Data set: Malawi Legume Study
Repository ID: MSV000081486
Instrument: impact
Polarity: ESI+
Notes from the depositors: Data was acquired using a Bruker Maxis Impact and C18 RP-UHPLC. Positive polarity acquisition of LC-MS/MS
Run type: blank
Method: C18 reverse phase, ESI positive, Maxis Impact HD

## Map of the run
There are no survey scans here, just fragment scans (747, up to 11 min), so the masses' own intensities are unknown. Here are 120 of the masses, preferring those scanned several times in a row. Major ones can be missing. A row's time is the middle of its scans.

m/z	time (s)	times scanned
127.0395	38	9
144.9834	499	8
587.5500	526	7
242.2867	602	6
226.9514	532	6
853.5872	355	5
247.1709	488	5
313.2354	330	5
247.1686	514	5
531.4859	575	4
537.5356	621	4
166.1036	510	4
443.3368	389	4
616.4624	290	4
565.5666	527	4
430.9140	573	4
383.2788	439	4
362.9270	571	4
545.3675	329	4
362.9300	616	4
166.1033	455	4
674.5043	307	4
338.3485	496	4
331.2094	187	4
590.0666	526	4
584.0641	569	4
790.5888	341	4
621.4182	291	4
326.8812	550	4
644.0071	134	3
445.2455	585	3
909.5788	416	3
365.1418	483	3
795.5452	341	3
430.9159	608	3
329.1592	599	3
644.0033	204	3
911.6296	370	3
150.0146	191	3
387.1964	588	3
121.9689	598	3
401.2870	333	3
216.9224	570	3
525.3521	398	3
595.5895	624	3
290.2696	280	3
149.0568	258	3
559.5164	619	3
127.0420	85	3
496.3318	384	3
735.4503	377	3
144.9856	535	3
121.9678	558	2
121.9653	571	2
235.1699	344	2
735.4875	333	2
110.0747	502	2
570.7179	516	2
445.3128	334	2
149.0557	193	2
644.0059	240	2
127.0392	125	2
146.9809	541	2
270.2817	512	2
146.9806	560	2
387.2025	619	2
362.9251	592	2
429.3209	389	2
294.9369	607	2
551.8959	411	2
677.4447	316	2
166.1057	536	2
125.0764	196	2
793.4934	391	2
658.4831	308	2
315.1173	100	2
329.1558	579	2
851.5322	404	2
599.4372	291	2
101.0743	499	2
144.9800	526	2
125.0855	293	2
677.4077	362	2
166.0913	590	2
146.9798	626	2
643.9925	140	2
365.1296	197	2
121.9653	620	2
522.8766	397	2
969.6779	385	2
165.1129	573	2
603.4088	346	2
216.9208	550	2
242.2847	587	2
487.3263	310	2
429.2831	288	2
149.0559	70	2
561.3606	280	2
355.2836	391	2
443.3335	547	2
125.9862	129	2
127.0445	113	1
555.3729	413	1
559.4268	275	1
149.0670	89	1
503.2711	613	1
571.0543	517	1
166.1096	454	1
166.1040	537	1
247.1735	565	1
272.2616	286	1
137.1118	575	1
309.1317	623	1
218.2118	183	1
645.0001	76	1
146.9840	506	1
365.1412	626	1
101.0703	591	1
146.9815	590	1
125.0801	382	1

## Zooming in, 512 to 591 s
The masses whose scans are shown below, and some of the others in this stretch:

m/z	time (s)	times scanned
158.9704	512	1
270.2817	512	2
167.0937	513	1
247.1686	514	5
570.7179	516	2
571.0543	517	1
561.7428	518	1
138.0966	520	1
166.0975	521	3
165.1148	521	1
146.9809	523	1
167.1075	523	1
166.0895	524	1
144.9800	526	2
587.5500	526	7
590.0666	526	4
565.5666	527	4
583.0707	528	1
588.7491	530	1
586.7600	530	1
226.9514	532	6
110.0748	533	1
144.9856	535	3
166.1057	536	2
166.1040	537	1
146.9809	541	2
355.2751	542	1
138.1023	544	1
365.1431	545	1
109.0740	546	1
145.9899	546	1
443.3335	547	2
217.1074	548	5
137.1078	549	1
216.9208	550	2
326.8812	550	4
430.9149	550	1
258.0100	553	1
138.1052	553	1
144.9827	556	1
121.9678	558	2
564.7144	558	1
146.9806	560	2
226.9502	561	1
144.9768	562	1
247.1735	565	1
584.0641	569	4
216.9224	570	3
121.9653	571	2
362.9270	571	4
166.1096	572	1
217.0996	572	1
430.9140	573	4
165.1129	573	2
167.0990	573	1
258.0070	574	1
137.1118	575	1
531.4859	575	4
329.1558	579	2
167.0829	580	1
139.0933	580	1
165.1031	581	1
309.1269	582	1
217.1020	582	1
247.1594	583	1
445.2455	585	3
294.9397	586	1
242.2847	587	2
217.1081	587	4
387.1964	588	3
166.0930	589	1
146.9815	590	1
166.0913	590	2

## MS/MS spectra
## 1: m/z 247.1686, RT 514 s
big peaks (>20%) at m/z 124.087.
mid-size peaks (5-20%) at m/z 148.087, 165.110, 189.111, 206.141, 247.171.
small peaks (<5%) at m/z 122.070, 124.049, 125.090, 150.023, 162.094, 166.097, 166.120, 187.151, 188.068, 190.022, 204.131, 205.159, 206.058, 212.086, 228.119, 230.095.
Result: Best ion formula, uncertain: C12H19N6+. A better scan would help confirm this.
Annotated peaks:
206.141: C10H16N5+ (loss of C2H3N)
148.087: C8H10N3+ (loss of C4H9N3)
124.087: C6H10N3+ (loss of C6H9N3)

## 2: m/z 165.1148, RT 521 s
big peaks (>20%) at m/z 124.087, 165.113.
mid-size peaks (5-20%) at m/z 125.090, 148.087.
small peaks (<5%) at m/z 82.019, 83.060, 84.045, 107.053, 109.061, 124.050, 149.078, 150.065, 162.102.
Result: Ranked ion formulas (unconfirmed): C8H13N4+, score 0.59. Assuming C8H13N4+: assigned product ions: 148.087 C8H10N3+, 124.087 C6H10N3+.

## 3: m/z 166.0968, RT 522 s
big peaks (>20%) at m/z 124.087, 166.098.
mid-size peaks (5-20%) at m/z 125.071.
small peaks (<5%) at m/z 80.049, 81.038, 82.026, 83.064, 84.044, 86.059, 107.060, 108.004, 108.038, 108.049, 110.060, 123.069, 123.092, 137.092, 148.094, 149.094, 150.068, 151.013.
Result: Likely formula C8H11N3O ([M+H]+, ion C8H12N3O+).
Structure candidates for C8H11N3O [M+H]+, most likely first:
CC(=O)Nc1ccc(C)c(N)n1 (in silico): 0.08
CC(=O)Nc1cc(C)cc(N)n1 (in silico): 0.04
CC(=O)Nc1nc(N)ccc1C (in silico): 0.03
other: 0.85
Annotated peaks:
166.098: C8H12N3O+ (precursor)
125.071: C6H9N2O+ (loss of C2H3N)
124.087: C6H10N3+ (loss of C2H2O)
123.092: C7H11N2+ (loss of HNCO)
84.044: C4H6NO+ (loss of C4H6N2)

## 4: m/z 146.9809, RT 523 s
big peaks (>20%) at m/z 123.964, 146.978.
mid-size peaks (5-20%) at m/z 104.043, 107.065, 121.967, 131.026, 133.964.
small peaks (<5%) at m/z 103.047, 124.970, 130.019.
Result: Reads as inorganic or metal-containing ion.

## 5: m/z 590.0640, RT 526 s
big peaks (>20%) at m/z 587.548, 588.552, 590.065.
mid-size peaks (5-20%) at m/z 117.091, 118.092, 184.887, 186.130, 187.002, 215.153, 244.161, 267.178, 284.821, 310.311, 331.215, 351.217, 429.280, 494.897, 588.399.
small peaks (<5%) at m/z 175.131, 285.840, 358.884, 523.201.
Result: Reads as inorganic or metal-containing ion.

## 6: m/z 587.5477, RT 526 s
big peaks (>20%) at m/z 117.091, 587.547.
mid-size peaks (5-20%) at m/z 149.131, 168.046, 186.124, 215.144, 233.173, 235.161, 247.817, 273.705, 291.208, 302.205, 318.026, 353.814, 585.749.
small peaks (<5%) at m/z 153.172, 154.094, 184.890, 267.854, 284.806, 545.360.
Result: Best ion formula, uncertain: C36H72N2NaO2+. This ion alone may not settle the call.

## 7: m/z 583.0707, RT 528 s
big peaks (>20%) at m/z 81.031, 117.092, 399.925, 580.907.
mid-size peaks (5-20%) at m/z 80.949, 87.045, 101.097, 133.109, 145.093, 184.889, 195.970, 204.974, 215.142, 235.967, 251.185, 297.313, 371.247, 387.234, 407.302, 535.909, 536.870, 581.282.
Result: Reads as inorganic or metal-containing ion. A better scan would help confirm this.

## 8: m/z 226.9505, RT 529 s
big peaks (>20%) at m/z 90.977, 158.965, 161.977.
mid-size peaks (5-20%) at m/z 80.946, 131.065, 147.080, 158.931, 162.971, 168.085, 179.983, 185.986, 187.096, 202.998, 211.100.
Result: Reads as salt cluster ion.

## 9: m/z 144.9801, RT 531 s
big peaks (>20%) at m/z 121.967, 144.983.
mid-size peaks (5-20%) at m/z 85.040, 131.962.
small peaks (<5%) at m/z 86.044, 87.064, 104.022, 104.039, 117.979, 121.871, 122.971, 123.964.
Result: Reads as inorganic or metal-containing ion.

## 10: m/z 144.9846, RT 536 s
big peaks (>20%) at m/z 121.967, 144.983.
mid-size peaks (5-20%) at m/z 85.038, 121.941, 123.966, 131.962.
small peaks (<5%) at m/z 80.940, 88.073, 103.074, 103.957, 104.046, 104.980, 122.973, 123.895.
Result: Reads as inorganic or metal-containing ion.

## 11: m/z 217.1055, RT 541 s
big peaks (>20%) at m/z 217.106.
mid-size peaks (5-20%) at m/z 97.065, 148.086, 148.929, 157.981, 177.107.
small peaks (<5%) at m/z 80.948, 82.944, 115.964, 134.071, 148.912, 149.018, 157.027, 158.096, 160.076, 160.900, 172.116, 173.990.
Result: Reads as inorganic or metal-containing ion. A better scan would help confirm this.

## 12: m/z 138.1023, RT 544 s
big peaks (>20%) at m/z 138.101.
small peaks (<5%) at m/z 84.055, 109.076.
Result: Best ion formula, uncertain: C7H12N3+. A better scan would help confirm this.
Annotated peaks:
138.101: C7H12N3+ (precursor)
109.076: C6H9N2+ (loss of CH3N)
84.055: C3H6N3+ (loss of C4H6)

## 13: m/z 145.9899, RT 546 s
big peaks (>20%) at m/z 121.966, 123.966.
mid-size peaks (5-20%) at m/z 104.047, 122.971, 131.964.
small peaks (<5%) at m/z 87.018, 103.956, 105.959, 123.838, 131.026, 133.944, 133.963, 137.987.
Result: Reads as inorganic or metal-containing ion.

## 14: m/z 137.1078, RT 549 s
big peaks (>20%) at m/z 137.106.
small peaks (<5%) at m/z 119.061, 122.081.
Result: Best ion formula, uncertain: C8H13N2+. A better scan would help confirm this.

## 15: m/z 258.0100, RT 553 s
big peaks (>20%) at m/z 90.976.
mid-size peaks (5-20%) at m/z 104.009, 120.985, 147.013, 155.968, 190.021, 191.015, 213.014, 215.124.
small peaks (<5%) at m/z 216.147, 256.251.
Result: Reads as inorganic or metal-containing ion. A better scan would help confirm this.

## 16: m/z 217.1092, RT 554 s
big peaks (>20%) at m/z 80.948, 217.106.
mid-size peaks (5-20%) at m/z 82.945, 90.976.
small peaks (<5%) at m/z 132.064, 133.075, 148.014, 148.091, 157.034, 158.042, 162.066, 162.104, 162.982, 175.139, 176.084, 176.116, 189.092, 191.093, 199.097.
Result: Reads as inorganic or metal-containing ion. A better scan would help confirm this.

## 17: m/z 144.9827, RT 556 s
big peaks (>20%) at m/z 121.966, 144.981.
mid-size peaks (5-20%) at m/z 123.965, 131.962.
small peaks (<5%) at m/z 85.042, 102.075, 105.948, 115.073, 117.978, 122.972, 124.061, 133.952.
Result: Reads as inorganic or metal-containing ion.

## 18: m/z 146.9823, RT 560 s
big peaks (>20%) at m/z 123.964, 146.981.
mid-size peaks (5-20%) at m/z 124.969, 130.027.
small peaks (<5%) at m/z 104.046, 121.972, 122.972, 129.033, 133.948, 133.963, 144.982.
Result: Reads as inorganic or metal-containing ion.

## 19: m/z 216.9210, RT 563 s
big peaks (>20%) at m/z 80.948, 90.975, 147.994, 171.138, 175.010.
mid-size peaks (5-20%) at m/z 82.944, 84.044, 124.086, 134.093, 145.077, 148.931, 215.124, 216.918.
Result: Reads as salt cluster ion (C2O2ClF3Na3+). A better scan would help confirm this.

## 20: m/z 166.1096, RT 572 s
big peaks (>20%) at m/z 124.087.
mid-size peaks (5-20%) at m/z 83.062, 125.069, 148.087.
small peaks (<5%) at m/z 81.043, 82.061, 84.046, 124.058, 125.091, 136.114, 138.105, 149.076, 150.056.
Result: Best ion formula, uncertain: C7H12N5+. A better scan would help confirm this.
Structure candidates for C7H11N5 [M+H]+, most likely first:
2-(4,6-dimethylpyrimidin-2-yl)guanidine, Cc1cc(C)nc(N=C(N)N)n1: 0.12
2-(2,6-dimethylpyrimidin-4-yl)guanidine, Cc1cc(N=C(N)N)nc(C)n1: 0.04
other: 0.84
Annotated peaks:
124.087: C6H10N3+ (loss of CH2N2)

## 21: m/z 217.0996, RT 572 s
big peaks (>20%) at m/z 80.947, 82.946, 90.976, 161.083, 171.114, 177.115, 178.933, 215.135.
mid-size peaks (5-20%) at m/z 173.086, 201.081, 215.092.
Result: Reads as inorganic or metal-containing ion. A better scan would help confirm this.

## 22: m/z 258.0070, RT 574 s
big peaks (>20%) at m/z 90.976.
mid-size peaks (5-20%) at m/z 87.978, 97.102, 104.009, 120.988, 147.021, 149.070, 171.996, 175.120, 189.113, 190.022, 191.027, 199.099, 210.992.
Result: Reads as inorganic or metal-containing ion. A better scan would help confirm this.

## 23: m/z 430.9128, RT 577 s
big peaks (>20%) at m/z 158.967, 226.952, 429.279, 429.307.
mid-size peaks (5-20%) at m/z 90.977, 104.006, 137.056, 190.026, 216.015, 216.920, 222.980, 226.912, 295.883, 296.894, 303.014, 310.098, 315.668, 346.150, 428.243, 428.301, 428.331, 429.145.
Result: Reads as salt cluster ion. A better scan would help confirm this.

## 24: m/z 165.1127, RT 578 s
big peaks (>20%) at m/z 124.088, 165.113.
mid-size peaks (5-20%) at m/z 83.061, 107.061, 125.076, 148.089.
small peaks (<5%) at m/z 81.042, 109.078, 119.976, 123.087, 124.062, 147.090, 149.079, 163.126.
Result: Best ion formula, uncertain: C8H13N4+. A better scan would help confirm this.
Annotated peaks:
165.113: C8H13N4+ (precursor)
124.088: C6H10N3+ (loss of C2H3N)
107.061: C6H7N2+ (loss of C2H6N2)
83.061: C4H7N2+ (loss of C4H6N2)

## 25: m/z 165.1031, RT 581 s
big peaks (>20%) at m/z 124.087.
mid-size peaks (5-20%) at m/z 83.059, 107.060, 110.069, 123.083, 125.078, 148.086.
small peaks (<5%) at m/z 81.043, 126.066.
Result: Ranked ion formulas (unconfirmed): C9H13N2O+, score 0.32.

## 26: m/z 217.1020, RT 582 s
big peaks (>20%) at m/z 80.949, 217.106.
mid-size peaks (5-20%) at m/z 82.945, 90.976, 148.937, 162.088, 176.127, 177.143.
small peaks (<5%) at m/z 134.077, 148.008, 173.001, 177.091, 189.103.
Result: Reads as inorganic or metal-containing ion. A better scan would help confirm this.

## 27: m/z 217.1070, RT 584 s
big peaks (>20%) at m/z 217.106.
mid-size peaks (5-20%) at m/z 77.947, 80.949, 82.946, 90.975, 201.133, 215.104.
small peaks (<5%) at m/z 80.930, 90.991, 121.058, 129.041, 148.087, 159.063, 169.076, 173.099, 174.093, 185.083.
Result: Reads as inorganic or metal-containing ion. A better scan would help confirm this.

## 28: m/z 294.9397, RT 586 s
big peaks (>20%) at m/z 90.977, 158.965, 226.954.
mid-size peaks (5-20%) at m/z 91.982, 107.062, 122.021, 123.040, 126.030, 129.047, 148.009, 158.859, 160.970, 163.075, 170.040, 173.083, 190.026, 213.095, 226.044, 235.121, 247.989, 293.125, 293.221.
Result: Reads as salt cluster ion.

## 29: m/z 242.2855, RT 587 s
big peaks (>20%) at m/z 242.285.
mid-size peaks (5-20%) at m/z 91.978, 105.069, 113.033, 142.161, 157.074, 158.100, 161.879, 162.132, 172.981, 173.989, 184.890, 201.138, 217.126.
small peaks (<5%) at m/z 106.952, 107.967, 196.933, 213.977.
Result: Best ion formula, uncertain: C16H36N+. A better scan would help confirm this.

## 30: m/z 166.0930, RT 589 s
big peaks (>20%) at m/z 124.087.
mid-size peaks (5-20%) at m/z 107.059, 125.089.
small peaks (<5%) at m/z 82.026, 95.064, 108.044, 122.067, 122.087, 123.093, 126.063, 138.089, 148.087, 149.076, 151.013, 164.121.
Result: Best ion formula, uncertain: C10H13O2+. The selected precursor is its M+1 isotope peak.

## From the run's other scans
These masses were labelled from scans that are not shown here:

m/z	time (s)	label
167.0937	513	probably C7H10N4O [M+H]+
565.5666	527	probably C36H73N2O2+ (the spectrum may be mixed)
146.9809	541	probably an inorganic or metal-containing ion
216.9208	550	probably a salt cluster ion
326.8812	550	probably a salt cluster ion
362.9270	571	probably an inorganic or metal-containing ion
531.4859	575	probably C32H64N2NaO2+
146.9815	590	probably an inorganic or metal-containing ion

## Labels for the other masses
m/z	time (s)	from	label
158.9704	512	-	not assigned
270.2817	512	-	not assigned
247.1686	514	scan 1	tentatively C12H19N6+
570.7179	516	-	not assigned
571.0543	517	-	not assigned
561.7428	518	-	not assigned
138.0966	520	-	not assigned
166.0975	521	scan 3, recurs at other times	probably C8H11N3O [M+H]+ (perhaps background, or a peak's tail)
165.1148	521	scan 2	not assigned
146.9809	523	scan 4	probably an inorganic or metal-containing ion
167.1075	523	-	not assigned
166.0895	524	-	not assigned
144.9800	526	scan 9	probably an inorganic or metal-containing ion
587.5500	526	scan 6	tentatively C36H72N2NaO2+
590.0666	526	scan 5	probably an inorganic or metal-containing ion
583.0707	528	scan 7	probably an inorganic or metal-containing ion
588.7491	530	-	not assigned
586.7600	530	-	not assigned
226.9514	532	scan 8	probably a salt cluster ion
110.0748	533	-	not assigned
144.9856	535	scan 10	probably an inorganic or metal-containing ion
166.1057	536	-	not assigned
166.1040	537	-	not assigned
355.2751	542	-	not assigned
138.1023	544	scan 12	tentatively C7H12N3+
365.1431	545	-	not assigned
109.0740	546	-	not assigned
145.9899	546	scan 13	probably an inorganic or metal-containing ion
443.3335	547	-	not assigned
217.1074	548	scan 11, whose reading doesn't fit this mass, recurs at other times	not assigned (perhaps background, or a peak's tail)
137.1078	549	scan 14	tentatively C8H13N2+
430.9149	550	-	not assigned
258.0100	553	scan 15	probably an inorganic or metal-containing ion
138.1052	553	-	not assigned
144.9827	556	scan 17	probably an inorganic or metal-containing ion
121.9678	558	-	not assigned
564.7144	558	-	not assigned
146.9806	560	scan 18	probably an inorganic or metal-containing ion
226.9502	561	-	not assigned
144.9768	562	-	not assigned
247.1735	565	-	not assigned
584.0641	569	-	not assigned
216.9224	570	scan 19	probably a salt cluster ion
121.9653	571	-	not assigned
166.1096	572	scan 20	tentatively C7H12N5+
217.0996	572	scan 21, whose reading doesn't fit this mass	not assigned
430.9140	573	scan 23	probably a salt cluster ion
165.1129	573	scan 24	tentatively C8H13N4+
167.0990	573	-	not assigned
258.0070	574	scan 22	probably an inorganic or metal-containing ion
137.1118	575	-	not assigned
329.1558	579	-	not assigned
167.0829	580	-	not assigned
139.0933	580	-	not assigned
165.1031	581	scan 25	not assigned
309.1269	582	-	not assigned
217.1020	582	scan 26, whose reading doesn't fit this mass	not assigned
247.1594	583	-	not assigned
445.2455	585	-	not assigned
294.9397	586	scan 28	probably a salt cluster ion
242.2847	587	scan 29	tentatively C16H36N+
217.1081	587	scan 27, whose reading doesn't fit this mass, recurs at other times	not assigned (perhaps background, or a peak's tail)
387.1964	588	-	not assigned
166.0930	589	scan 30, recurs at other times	perhaps an isotope peak of C10H13O2+ (perhaps background, or a peak's tail)
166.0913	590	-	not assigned